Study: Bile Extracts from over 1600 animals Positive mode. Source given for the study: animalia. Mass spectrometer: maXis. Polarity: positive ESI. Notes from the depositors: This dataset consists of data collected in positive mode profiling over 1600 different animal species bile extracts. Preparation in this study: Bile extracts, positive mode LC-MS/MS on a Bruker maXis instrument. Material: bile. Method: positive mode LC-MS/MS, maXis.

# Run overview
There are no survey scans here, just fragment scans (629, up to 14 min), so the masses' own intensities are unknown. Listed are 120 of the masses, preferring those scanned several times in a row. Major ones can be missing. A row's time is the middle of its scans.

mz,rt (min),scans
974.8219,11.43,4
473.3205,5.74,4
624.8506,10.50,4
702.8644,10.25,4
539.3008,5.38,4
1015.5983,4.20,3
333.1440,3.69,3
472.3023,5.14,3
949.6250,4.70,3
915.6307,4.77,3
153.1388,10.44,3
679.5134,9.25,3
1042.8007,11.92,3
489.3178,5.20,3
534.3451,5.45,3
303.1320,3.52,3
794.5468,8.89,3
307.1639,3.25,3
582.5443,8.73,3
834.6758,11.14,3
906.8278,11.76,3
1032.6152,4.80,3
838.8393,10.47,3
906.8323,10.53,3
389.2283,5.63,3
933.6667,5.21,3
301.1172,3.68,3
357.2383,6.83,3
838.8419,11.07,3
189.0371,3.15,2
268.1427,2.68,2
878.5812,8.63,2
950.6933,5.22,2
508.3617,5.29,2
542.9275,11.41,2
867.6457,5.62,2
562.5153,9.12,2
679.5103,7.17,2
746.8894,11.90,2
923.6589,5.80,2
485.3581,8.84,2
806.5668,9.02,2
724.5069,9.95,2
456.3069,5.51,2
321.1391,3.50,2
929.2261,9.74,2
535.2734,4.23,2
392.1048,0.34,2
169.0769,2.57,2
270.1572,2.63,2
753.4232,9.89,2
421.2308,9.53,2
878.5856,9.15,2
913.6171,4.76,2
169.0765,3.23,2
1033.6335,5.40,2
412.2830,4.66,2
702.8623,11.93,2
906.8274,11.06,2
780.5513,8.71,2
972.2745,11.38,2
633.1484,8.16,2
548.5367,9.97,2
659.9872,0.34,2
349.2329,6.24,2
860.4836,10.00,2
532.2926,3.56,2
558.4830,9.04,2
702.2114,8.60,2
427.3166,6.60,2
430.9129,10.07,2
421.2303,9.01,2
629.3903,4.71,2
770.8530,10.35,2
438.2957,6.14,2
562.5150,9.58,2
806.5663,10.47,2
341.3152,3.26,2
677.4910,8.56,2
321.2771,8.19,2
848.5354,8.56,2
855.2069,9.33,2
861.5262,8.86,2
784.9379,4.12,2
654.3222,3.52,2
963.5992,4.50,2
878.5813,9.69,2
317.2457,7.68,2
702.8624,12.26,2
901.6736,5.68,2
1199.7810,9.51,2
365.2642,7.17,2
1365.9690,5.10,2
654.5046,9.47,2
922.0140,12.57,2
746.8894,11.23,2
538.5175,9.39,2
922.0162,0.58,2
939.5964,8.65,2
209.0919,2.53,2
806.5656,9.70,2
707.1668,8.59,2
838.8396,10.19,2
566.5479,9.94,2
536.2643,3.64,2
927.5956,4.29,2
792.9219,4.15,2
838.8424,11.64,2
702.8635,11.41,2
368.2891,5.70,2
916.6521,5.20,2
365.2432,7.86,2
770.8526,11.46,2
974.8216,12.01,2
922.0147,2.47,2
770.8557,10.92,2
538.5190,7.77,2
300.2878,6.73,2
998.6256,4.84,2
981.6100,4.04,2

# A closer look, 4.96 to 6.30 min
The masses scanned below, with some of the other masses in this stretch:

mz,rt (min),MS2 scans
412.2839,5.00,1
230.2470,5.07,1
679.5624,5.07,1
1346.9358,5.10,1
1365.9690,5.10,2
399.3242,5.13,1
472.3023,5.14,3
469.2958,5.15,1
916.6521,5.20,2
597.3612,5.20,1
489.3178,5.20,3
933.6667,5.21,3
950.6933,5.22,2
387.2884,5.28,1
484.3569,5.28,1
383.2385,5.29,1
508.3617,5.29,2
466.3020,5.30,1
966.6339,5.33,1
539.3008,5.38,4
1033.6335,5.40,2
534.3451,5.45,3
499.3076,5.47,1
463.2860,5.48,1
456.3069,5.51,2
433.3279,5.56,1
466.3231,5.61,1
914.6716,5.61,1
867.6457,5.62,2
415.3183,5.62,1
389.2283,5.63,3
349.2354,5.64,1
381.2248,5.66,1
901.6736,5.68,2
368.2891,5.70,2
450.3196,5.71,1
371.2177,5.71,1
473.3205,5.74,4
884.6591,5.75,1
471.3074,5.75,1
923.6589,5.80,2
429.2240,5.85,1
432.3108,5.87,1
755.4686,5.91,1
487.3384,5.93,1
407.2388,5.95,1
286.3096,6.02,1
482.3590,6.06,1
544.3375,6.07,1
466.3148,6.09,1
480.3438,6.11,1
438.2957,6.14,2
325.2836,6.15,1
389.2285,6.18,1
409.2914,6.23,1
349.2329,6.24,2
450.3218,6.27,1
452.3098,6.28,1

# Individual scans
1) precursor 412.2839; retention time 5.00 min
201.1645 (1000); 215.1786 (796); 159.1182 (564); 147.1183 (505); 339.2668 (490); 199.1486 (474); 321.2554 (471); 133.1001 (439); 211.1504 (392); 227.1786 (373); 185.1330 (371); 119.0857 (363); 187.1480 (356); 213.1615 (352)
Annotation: Tentative composition C26H38NO3+.
Assigned peaks:
- 119.0857: C9H11+
- 133.1001: C10H13+
- 185.1330: C14H17+
- 187.1480: C14H19+
- 199.1486: C15H19+
- 201.1645: C15H21+
- 215.1786: C16H23+
- 227.1786: C17H23+
- 321.2554: C24H33+
- 339.2668: C24H35O+
Ranked candidates for C26H41NO5 [M+H-2H2O]+:
- 0.07 CC(CCC(=O)N=CC(=O)O)C1CCC2C3C(O)CC4CC(O)CCC4(C)C3CCC12C (in silico)
- 0.06 CC(CCC(=O)N=CC(=O)O)C1CCC2C3CCC4CC(O)CCC4(C)C3CC(O)C12C (in silico)
- 0.87 none of these

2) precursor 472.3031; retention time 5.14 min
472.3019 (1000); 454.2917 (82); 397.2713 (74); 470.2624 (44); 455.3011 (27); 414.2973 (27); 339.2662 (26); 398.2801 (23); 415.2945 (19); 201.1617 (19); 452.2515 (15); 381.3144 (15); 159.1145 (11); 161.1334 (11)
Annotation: Tentatively glycodeoxycholic acid, CC(CCC(=O)NCC(=O)O)C1CCC2C3CCC4CC(O)CCC4(C)C3CC(O)C12C (C26H43NO5, [M+Na]+). Likely class: Steroids and steroid derivatives.
Assigned peaks:
- 161.1334: C12H17+
- 381.3144: C25H42NaO+
- 397.2713: C24H38NaO3+
- 454.2917: C26H41NNaO4+
- 472.3019: C26H43NNaO5+ precursor
Ranked candidates for C26H43NO5 [M+Na]+:
- 0.59 glycodeoxycholic acid, CC(CCC(=O)NCC(=O)O)C1CCC2C3CCC4CC(O)CCC4(C)C3CC(O)C12C
- 0.03 CC(CCC(=O)NCC(=O)O)C1CCC2C3C(O)CC4CCCCC4(C)C3CC(O)C12C (in silico)
- 0.38 none of these

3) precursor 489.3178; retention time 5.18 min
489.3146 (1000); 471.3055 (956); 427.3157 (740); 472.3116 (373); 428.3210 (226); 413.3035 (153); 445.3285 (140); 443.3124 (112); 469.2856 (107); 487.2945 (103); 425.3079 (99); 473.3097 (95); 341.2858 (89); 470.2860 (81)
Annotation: Ion C27H46NaO6+, likely [M+Na]+ of C27H46O6; structure open. Likely class: Steroids and steroid derivatives.
Assigned peaks:
- 341.2858: C24H37O+
- 427.3157: C26H44NaO3+
- 443.3124: C26H44NaO4+
- 445.3285: C26H46NaO4+
- 471.3055: C27H44NaO5+
- 489.3146: C27H46NaO6+ precursor
Ranked candidates for C27H46O6 [M+Na]+:
- 0.07 CC(CCC(O)C(C)C(=O)O)C1CCC2C3C(O)CC4CC(O)CCC4(C)C3CC(O)C12C
- 0.05 CC(CCCC(C)(O)C(=O)O)C1CCC2C3C(O)CC4CC(O)CCC4(C)C3CC(O)C12C
- 0.88 none of these

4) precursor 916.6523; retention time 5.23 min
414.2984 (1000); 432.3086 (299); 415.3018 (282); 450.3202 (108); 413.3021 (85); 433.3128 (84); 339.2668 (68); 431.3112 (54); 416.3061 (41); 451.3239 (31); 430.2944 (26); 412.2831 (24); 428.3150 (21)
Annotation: Tentative composition C52H90N3O10+. This ion alone may not settle the call.
Assigned peaks:
- 339.2668: C24H35O+
- 431.3112: C22H43N2O6+

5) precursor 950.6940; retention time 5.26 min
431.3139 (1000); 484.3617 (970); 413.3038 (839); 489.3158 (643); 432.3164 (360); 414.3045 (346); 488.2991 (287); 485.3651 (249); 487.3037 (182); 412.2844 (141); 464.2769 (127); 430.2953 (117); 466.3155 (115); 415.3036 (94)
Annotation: Comes out with scan 3, and the two masses fit one molecule, C27H46O6, as [M+Na]+ there and [2M+NH4]+ here. [2M+NH4]+ of C27H46O6; a weak lead is CC(CCC(O)C(C)C(=O)O)C1CCC2C3C(O)CC4CC(O)CCC4(C)C3CC(O)C12C or something close to it. This ion alone may not settle the call.
Assigned peaks:
- 412.2844: C26H38NO3+
- 413.3038: C27H41O3+
- 415.3036: C23H43O6+
- 430.2953: C26H40NO4+
- 431.3139: C27H43O4+
- 464.2769: C29H38NO4+
- 466.3155: C26H44NO6+
- 484.3617: C27H50NO6+
- 487.3037: C29H43O6+
- 488.2991: C28H42NO6+
- 489.3158: C36H41O+

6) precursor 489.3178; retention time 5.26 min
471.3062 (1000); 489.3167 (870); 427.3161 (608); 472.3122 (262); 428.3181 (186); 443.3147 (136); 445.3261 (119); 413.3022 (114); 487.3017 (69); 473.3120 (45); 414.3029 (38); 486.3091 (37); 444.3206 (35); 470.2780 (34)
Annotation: Appears at about the same time as scan 5, and the two masses fit one molecule, C27H46O6, as [2M+NH4]+ there and [M+Na]+ here. The ion is then C27H46NaO6+.
Assigned peaks:
- 427.3161: C26H44NaO3+
- 443.3147: C26H44NaO4+
- 445.3261: C26H46NaO4+
- 471.3062: C27H44NaO5+
- 489.3167: C27H46NaO6+ precursor
Ranked candidates for C27H46O6 [M+Na]+:
- 0.07 CC(CCC(O)C(C)C(=O)O)C1CCC2C3C(O)CC4CC(O)CCC4(C)C3CC(O)C12C
- 0.05 CC(CCCC(C)(O)C(=O)O)C1CCC2C3C(O)CC4CC(O)CCC4(C)C3CC(O)C12C
- 0.88 none of these

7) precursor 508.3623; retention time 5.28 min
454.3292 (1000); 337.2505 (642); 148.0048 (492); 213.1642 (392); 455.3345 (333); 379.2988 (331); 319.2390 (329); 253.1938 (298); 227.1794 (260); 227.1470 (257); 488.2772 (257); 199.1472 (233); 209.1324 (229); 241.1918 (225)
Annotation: Likely Val-CA, CC(C)C(NC(=O)CCC(C)C1CCC2C3C(O)CC4CC(O)CCC4(C)C3CC(O)C12C)C(=O)O or a close isomer (C29H49NO6, [M+H]+). Likely class: Steroids and steroid derivatives.
Assigned peaks:
- 199.1472: C15H19+
- 209.1324: C16H17+
- 213.1642: C16H21+
- 227.1794: C17H23+
- 253.1938: C19H25+
- 379.2988: C27H39O+
- 454.3292: C29H44NO3+

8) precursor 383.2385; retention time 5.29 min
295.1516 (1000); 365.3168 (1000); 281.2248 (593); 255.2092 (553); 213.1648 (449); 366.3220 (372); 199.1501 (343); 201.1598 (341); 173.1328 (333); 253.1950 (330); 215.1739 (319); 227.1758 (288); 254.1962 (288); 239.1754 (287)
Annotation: Mass differences fit C5H7NO3 to 254.1962. Fragments with one fitting formula: 173.1328 C13H17+.

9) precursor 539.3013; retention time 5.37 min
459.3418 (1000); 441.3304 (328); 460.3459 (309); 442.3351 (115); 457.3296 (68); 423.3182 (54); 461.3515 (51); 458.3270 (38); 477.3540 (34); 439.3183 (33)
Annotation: Ion C27H48NaO7S+, likely [M+Na]+ of C27H48O7S; structure open. Likely class: Steroids and steroid derivatives.
Assigned peaks:
- 441.3304: C27H46NaO3+
- 457.3296: C27H46NaO4+
- 459.3418: C27H48NaO4+

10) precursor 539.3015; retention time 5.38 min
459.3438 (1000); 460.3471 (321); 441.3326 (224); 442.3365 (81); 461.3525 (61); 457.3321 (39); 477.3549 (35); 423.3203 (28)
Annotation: Ion C27H48NaO7S+, likely [M+Na]+ of C27H48O7S; structure open. Likely class: Steroids and steroid derivatives. A better scan would help confirm this.
Assigned peaks:
- 441.3326: C27H46NaO3+
- 459.3438: C27H48NaO4+
Ranked candidates for C27H48O7S [M+Na]+:
- 0.06 CC(CO)CCCC(C)C1CCC2C3C(O)CC4C(O)C(OS(=O)(=O)O)CCC4(C)C3CCC12C
- 0.06 CC(C)C(CCC(C)C1CC(O)C2C3CC(O)C4CC(O)CCC4(C)C3CCC12C)OS(=O)(=O)O
- 0.88 none of these

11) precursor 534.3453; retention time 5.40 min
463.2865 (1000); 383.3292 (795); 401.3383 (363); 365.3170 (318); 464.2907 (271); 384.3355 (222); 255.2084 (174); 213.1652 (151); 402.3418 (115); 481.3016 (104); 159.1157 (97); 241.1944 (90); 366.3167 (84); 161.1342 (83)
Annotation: Comes out with scan 9, and together they fit one molecule, C27H48O7S, as [M+Na]+ there and [M+NH4]+ here. That would make the ion C27H52NO7S+.

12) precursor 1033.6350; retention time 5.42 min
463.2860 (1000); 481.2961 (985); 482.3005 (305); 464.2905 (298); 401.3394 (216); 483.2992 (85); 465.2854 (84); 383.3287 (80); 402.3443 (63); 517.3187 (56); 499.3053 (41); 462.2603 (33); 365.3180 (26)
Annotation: Tentative composition C54H97O14S2+. Likely class: Steroids and steroid derivatives.
Assigned peaks:
- 383.3287: C27H43O+
- 401.3394: C27H45O2+

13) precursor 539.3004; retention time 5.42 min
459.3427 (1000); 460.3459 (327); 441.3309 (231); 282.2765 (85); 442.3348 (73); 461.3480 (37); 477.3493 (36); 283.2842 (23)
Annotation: Ion C27H48NaO7S+, likely [M+Na]+ of C27H48O7S; structure open. Likely class: Steroids and steroid derivatives. A better scan would help confirm this.
Assigned peaks:
- 441.3309: C27H46NaO3+
- 459.3427: C27H48NaO4+
Ranked candidates for C27H48O7S [M+Na]+:
- 0.06 CC(CO)CCCC(C)C1CCC2C3C(O)CC4C(O)C(OS(=O)(=O)O)CCC4(C)C3CCC12C
- 0.06 CC(C)C(CCC(C)C1CC(O)C2C3CC(O)C4CC(O)CCC4(C)C3CCC12C)OS(=O)(=O)O
- 0.88 none of these

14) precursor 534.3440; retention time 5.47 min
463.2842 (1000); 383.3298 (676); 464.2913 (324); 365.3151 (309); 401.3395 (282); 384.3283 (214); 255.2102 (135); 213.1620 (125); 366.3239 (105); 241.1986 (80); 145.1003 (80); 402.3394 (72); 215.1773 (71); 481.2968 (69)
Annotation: Appears at about the same time as scan 9, and together they fit one molecule, C27H48O7S, as [M+Na]+ there and [M+NH4]+ here. That would make the ion C27H52NO7S+.
Assigned peaks:
- 145.1003: C11H13+
- 213.1620: C16H21+
- 241.1986: C15H29S+
- 255.2102: C19H27+
- 463.2842: C27H43O4S+
- 481.2968: C27H45O5S+

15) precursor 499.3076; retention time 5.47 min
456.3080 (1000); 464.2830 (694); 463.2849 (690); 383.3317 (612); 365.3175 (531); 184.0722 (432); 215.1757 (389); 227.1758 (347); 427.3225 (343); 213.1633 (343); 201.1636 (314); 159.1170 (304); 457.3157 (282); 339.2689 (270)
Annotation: Mass differences fit 2 H2O to 463.2849. Fragments with one fitting formula: 159.1170 C12H15+.

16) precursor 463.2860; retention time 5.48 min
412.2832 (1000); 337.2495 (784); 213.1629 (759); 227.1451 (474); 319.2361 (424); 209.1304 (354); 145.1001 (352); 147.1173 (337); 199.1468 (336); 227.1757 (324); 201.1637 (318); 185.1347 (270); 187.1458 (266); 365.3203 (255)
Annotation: Fragments with one fitting formula: 147.1173 C11H15+.

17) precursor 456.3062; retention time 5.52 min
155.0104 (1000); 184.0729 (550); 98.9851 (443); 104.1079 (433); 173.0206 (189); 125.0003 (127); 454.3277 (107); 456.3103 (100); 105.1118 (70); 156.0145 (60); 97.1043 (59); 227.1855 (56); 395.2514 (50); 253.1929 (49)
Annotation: Ion C21H47NO7P+, likely [M+H]+ of C21H46NO7P; structure open. Likely class: Glycerophospholipids.
Assigned peaks:
- 98.9851: H4O4P+
- 104.1079: C5H14NO+
- 125.0003: C2H6O4P+
- 155.0104: C3H8O5P+
- 173.0206: C3H10O6P+
- 184.0729: C5H15NO4P+
- 253.1929: C12H30O3P+
- 456.3103: C21H47NO7P+ precursor
Ranked candidates for C21H46NO7P [M+H]+:
- 0.17 CCCCCCCCCCCCCC(COCC(O)COP(=O)(O)OCCN)OC
- 0.83 none of these

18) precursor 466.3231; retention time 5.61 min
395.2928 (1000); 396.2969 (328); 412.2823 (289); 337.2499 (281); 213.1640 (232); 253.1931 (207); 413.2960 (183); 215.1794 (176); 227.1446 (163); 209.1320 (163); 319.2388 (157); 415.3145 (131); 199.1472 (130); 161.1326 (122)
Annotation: Fragments with one fitting formula: 161.1326 C12H17+.

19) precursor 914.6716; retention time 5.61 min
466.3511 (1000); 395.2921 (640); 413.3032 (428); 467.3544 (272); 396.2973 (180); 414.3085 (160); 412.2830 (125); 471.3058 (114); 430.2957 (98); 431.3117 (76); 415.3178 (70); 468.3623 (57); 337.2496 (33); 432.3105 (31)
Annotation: Tentative composition C54H92NO10+. This ion alone may not settle the call.
Assigned peaks:
- 395.2921: C27H39O2+
- 412.2830: C26H38NO3+
- 413.3032: C27H41O3+
- 415.3178: C27H43O3+
- 430.2957: C26H40NO4+
- 431.3117: C27H43O4+
- 466.3511: C27H48NO5+
- 468.3623: C34H46N+
- 471.3058: C36H39+

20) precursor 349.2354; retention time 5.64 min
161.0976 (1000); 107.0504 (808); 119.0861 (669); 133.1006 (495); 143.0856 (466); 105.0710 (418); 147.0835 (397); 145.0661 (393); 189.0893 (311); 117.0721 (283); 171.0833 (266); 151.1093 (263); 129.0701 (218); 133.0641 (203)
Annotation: Ion C21H33O4+, likely [M+H]+ of C21H32O4; structure open.

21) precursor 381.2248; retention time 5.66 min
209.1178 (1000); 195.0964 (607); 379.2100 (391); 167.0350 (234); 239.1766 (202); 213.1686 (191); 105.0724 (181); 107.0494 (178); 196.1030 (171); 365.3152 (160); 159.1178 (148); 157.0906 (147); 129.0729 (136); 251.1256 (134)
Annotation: Tentative composition C21H33O6+. A better scan would help confirm this.

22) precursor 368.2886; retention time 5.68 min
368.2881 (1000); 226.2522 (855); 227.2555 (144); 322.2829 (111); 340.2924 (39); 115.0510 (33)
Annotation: Formula candidates: C20H38N3O3+, score 0.35. Mass differences fit CH2O2 to 322.2829.

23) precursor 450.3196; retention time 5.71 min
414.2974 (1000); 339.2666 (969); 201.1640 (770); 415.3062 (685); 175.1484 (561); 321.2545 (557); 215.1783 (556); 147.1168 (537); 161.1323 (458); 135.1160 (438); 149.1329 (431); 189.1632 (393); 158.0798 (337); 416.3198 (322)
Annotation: [M+H]+ of C26H43NO5, probably Glycoursodeoxycholic acid, CC(CCC(=O)NCC(=O)O)C1CCC2C3C(O)CC4CC(O)CCC4(C)C3CCC12C. Likely class: Steroids and steroid derivatives.
Assigned peaks:
- 135.1160: C10H15+
- 147.1168: C11H15+
- 149.1329: C11H17+
- 158.0798: C7H12NO3+ (*C(C)CCC(=O)NCC(=O)O)
- 161.1323: C12H17+
- 175.1484: C13H19+
- 189.1632: C14H21+
- 201.1640: C15H21+
- 215.1783: C16H23+
- 339.2666: C24H35O+
- 414.2974: C26H40NO3+
Ranked candidates for C26H43NO5 [M+H]+:
- 0.82 Glycoursodeoxycholic acid, CC(CCC(=O)NCC(=O)O)C1CCC2C3C(O)CC4CC(O)CCC4(C)C3CCC12C
- 0.03 glycodeoxycholic acid, CC(CCC(=O)NCC(=O)O)C1CCC2C3CCC4CC(O)CCC4(C)C3CC(O)C12C
- 0.15 none of these

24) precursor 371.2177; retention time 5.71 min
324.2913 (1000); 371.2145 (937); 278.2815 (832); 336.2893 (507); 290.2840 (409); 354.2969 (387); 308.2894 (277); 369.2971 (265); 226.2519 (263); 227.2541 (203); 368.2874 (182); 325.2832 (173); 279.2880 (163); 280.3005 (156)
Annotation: Appears at about the same time as scan 20, and together they fit one molecule, C21H32O4, as [M+H]+ there and [M+Na]+ here. Without that clue: Not annotated.

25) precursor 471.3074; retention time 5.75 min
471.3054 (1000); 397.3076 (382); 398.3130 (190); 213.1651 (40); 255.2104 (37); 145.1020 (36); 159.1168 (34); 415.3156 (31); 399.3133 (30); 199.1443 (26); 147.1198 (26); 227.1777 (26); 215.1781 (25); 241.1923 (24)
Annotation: Tentative composition C27H44NaO5+. This ion alone may not settle the call.
Assigned peaks:
- 145.1020: C11H13+
- 159.1168: C12H15+
- 213.1651: C16H21+
- 255.2104: C19H27+
- 397.3076: C25H42NaO2+
- 415.3156: C25H44NaO3+
- 471.3054: C27H44NaO5+ precursor

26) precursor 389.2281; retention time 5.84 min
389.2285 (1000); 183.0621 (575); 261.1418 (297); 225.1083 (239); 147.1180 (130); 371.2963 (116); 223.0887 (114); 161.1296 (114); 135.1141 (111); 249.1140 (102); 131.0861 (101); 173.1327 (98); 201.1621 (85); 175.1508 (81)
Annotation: Fragments with one fitting formula: 173.1327 C13H17+, 147.1180 C11H15+, 131.0861 C10H11+.

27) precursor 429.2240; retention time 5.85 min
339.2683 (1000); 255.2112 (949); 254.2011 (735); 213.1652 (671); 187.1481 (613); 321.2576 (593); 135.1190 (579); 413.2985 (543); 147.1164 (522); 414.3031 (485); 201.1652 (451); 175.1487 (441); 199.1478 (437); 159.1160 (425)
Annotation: Fragments with one fitting formula: 147.1164 C11H15+.

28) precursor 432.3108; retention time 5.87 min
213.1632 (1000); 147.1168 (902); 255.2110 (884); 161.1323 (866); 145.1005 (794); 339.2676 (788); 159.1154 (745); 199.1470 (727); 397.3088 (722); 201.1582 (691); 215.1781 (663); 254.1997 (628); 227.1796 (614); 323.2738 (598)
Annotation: Likely Glycoursodeoxycholic acid, CC(CCC(=O)NCC(=O)O)C1CCC2C3C(O)CC4CC(O)CCC4(C)C3CCC12C or a close isomer (C26H43NO5, [M+H-H2O]+). Likely class: Steroids and steroid derivatives.
Assigned peaks:
- 145.1005: C11H13+
- 147.1168: C11H15+
- 159.1154: C12H15+
- 161.1323: C12H17+
- 199.1470: C15H19+
- 213.1632: C16H21+
- 215.1781: C16H23+
- 227.1796: C17H23+
- 255.2110: C19H27+
- 323.2738: C24H35+
- 339.2676: C24H35O+
Ranked candidates:
- 0.18 Glycoursodeoxycholic acid, CC(CCC(=O)NCC(=O)O)C1CCC2C3C(O)CC4CC(O)CCC4(C)C3CCC12C as [M+H-H2O]+
- 0.06 CC(CCC(=O)NCC(=O)O)C1CCC2C3CC=C4CC(O)CCC4(C)C3CCC12C as [M+H]+
- 0.04 Glycohyodeoxycholic acid, CC(CCC(=O)NCC(=O)O)C1CCC2C3CC(O)C4CC(O)CCC4(C)C3CCC12C as [M+H-H2O]+
- 0.72 none of these

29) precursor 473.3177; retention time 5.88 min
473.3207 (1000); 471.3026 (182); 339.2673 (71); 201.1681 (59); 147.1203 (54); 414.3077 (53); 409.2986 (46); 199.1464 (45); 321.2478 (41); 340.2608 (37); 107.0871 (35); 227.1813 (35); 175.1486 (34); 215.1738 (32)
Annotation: Formula candidates: C28H45N2O2S+, score 0.11.

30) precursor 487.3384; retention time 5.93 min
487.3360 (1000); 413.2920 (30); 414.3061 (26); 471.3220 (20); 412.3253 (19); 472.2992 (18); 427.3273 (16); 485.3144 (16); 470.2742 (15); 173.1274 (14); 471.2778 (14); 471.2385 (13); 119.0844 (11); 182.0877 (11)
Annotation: Tentative composition C28H48NaO5+. A better scan would help confirm this.

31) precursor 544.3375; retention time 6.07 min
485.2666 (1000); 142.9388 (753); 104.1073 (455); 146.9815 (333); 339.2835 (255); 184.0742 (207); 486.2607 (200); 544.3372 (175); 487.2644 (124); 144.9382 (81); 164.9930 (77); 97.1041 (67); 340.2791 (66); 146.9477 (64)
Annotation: Likely the lipid LPC 20:4 (C28H50NO7P, [M+H]+).
Assigned peaks:
- 104.1073: C5H14NO+
- 146.9477: C3O5P+
- 485.2666: C25H42O7P+
- 486.2607: C24H41NO7P+
- 544.3372: C28H51NO7P+ precursor

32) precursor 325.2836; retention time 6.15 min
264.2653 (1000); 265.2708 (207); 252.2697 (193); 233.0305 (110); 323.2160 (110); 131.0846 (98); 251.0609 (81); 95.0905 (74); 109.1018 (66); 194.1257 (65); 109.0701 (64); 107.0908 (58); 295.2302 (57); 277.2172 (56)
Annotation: Ion formula C19H37N2O2+; adduct and structure open. A better scan would help confirm this. Some main peaks are unassigned, so the spectrum may be mixed.

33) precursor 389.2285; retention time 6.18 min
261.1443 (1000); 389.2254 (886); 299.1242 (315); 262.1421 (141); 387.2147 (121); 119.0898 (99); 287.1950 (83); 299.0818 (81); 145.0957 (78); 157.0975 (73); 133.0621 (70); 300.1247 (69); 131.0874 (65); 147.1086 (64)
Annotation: Fragments with one fitting formula: 145.0957 C6H13N2O2+.

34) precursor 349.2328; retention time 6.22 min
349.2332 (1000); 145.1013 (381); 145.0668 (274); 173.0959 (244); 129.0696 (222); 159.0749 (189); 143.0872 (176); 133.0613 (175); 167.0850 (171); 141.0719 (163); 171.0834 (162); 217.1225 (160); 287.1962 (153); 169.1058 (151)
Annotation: Fragments with one fitting formula: 145.1013 C11H13+, 129.0696 C10H9+.

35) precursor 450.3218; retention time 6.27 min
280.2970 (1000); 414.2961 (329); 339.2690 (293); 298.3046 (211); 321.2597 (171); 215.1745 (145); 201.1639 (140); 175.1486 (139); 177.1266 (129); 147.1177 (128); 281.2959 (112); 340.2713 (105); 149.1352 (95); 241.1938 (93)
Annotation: Ion formula C26H44NO5+; adduct and structure open.

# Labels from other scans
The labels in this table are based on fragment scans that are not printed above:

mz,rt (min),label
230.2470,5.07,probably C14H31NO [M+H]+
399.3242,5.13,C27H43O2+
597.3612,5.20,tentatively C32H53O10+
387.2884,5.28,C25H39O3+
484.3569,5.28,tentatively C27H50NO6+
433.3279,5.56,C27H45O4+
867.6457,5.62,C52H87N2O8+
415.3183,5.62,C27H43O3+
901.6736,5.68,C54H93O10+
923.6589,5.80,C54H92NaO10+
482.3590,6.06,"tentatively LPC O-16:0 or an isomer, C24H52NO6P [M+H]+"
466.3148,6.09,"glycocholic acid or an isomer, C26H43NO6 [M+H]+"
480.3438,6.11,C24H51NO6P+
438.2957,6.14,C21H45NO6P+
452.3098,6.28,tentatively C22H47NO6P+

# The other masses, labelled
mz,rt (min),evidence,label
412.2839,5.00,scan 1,tentatively C26H38NO3+
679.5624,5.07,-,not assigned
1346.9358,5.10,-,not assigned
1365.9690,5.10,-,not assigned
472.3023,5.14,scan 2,"tentatively glycodeoxycholic acid, C26H43NO5 [M+Na]+"
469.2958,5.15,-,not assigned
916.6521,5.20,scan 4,tentatively C52H90N3O10+
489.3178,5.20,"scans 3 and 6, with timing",probably [M+Na]+ of the molecule that gives 950.6933 (C27H46O6)
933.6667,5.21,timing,probably [2M+H]+ of the molecule that gives 950.6933 (C27H46O6)
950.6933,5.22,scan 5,"tentatively CC(CCC(O)C(C)C(=O)O)C1CCC2C3C(O)CC4CC(O)CCC4(C)C3CC(O)C12C or an isomer, C27H46O6 [2M+NH4]+"
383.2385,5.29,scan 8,not assigned
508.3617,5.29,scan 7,"likely Val-CA or an isomer, C29H49NO6 [M+H]+"
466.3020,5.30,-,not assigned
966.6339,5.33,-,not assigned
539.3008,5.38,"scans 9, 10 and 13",probably C27H48O7S [M+Na]+
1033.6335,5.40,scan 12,tentatively C54H97O14S2+
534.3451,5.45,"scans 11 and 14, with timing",probably [M+NH4]+ of the molecule that gives 539.3008 (C27H48O7S)
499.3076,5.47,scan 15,not assigned
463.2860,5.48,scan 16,not assigned
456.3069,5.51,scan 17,probably C21H46NO7P [M+H]+
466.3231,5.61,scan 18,not assigned
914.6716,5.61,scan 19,tentatively C54H92NO10+
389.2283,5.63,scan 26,not assigned
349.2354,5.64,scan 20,probably C21H32O4 [M+H]+
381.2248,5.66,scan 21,tentatively C21H33O6+
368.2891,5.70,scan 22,not assigned
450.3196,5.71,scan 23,"likely Glycoursodeoxycholic acid, C26H43NO5 [M+H]+"
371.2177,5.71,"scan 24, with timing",probably [M+Na]+ of the molecule that gives 349.2354 (C21H32O4)
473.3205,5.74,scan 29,not assigned
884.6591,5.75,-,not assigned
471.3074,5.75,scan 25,tentatively C27H44NaO5+
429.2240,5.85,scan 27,not assigned
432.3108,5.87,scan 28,"likely Glycoursodeoxycholic acid or an isomer, C26H43NO5 [M+H-H2O]+"
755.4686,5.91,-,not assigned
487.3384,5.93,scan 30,tentatively C28H48NaO5+
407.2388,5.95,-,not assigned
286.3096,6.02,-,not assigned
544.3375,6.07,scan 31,"likely LPC 20:4, C28H50NO7P [M+H]+"
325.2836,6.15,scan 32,probably C19H37N2O2+ (the spectrum may be mixed)
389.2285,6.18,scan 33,not assigned
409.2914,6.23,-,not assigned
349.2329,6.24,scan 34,not assigned
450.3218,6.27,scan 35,probably C26H44NO5+

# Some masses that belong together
- At 5.22 min, 3 masses probably come from one molecule, tentatively CC(CCC(O)C(C)C(=O)O)C1CCC2C3C(O)CC4CC(O)CCC4(C)C3CC(O)C12C or an isomer (C27H46O6): 950.6933 [2M+NH4]+, 489.3178 [M+Na]+ and 933.6667 [2M+H]+.
- At 5.38 min, 2 masses probably come from one molecule, C27H48O7S: 539.3008 [M+Na]+ and 534.3451 [M+NH4]+.
- At 5.64 min, 2 masses probably come from one molecule, C21H32O4: 349.2354 [M+H]+ and 371.2177 [M+Na]+.